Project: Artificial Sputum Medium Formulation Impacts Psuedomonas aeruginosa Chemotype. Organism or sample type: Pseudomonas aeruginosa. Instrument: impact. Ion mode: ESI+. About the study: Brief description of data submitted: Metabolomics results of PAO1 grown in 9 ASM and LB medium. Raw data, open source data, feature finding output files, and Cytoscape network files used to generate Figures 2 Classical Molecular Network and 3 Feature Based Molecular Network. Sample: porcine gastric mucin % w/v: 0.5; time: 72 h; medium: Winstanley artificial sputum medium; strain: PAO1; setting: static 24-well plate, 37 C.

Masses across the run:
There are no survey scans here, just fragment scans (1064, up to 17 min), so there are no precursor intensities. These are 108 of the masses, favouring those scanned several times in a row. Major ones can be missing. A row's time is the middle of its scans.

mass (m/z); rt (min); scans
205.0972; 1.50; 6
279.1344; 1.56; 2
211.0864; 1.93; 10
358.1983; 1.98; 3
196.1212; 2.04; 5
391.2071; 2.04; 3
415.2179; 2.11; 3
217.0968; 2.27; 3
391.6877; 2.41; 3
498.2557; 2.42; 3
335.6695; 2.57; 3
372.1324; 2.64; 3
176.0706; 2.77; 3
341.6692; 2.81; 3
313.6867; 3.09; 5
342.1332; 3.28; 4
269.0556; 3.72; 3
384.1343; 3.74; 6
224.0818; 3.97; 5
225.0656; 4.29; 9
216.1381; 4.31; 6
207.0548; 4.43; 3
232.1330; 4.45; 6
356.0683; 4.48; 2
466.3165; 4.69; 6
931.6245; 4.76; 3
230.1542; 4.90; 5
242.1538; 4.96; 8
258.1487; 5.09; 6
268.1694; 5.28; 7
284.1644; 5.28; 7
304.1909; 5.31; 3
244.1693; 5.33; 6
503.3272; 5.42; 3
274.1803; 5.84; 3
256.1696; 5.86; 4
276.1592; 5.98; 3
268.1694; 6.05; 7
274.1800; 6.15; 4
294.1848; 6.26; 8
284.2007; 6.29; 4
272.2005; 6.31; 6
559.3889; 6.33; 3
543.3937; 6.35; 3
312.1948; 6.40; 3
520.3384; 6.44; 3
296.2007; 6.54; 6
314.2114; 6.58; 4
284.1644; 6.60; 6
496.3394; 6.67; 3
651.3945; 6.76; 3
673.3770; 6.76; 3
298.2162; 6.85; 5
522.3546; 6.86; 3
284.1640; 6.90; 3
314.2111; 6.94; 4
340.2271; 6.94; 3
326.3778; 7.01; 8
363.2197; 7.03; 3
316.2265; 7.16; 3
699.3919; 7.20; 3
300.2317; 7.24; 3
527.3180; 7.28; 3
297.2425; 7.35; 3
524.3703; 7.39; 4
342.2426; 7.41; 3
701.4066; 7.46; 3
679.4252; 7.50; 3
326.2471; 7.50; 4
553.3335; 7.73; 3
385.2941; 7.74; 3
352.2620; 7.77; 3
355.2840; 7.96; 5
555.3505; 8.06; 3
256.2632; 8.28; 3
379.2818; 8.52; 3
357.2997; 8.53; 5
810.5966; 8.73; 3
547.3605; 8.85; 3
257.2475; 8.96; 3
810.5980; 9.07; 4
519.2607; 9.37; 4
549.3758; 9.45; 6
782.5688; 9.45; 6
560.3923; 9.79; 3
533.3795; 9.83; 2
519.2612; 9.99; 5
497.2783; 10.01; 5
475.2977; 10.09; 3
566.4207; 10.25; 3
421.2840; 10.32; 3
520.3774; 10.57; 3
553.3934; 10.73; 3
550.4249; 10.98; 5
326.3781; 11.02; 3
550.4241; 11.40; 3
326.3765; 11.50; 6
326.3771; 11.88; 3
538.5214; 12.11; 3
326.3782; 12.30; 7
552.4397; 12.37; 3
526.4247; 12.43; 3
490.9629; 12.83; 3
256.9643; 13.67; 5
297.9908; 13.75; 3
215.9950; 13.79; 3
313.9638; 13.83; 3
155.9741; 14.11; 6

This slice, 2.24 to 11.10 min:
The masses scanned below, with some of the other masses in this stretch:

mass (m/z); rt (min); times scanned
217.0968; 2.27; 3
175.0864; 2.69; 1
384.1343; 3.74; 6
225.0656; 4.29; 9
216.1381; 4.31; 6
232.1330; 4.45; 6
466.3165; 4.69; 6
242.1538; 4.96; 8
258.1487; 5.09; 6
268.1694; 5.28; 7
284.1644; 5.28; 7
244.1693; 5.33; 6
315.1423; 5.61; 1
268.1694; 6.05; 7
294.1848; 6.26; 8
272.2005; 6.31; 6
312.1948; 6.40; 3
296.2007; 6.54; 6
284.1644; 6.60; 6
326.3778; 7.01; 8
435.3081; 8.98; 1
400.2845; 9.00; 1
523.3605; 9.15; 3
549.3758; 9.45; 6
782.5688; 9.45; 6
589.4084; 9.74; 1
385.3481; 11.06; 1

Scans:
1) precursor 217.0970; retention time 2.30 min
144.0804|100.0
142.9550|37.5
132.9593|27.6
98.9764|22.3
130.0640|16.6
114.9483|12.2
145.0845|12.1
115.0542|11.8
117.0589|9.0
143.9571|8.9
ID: Ion C12H13N2O2+, likely [M+H]+ of C12H12N2O2; structure open. This scan alone may not settle the call. (p = 0.88).
Fragment ions:
- 144.0804: C10H10N+ loss of C2H3NO2
- 130.0640: C9H8N+ loss of C3H5NO2
- 115.0542: C9H7+

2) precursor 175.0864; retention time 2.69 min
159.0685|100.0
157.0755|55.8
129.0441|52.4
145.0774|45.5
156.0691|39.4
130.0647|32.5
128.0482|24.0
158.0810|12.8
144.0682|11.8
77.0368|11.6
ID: Tentative composition C10H11N2O+. (p = 0.66).
Fragment ions:
- 159.0685: C10H9NO+•
- 157.0755: C10H9N2+ loss of H2O
- 144.0682: C9H8N2+•
- 130.0647: C9H8N+ loss of CH3NO
- 129.0441: C8H5N2+ loss of C2H6O

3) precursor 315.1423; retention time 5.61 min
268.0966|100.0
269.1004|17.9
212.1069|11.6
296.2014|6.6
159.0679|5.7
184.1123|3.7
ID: Tentatively Coumarin 314, CCOC(=O)c1cc2cc3c4c(c2oc1=O)CCCN4CCC3 (C18H19NO4, [M+H]+). The selected precursor is its M+1 isotope peak. (p = 0.61)

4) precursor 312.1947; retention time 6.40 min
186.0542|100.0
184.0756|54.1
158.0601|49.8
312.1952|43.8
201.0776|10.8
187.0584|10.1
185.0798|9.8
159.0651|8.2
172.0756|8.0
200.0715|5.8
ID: Candidate ion formulas, none certain: C20H26NO2+ 0.63. Top candidate: [M+H]+ of C20H25NO2. If C20H26NO2+: peaks explained: 186.0542 C11H8NO2+, 184.0756 C12H10NO+, 172.0756 C11H10NO+, 158.0601 C10H8NO+.

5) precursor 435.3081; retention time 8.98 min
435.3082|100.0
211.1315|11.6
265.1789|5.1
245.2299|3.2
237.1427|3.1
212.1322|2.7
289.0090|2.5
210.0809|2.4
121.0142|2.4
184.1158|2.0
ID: Not annotated.

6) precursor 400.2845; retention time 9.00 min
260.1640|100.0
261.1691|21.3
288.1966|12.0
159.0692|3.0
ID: Candidate ion formulas, none certain: C25H38NO3+ 0.42.

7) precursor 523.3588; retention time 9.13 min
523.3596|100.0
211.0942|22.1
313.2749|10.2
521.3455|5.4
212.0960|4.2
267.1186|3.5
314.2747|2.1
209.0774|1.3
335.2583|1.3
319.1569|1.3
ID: Ion formula C28H52NaO7+; adduct and structure open. This scan alone may not settle the call.

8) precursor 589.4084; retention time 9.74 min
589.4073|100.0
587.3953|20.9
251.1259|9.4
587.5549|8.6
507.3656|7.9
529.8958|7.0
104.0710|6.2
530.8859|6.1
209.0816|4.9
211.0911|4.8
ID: Tentative composition C35H57O7+.

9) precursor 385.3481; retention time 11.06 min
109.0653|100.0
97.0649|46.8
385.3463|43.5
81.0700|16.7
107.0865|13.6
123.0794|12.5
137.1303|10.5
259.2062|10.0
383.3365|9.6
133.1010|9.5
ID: Small ions: 133.1010 C10H13+, 97.0649 C6H9O+, 81.0700 C6H9+.

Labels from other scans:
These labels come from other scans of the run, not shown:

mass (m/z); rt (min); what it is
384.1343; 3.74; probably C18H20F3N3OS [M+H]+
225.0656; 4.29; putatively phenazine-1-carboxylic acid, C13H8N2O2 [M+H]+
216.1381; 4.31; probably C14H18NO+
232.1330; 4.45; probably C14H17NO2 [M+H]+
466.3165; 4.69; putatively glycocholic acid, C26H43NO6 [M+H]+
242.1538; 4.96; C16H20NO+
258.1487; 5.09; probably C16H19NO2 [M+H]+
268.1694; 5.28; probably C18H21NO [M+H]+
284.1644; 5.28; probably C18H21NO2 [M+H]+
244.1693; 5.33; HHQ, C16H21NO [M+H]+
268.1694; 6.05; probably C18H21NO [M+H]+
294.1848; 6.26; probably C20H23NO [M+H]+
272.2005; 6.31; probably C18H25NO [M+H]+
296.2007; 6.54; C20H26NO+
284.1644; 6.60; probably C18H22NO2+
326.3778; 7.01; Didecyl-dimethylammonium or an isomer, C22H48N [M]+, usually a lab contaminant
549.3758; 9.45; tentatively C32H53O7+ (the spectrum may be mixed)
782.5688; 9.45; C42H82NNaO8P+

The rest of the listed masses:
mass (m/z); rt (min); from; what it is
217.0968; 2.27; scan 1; probably C12H12N2O2 [M+H]+
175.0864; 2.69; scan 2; tentatively C10H11N2O+
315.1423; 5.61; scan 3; perhaps an isotope peak of C18H20NO4+
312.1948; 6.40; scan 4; unassigned
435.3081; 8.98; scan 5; unassigned
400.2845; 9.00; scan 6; unassigned
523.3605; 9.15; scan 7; probably C28H52NaO7+
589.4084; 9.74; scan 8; tentatively C35H57O7+
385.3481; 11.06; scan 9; unassigned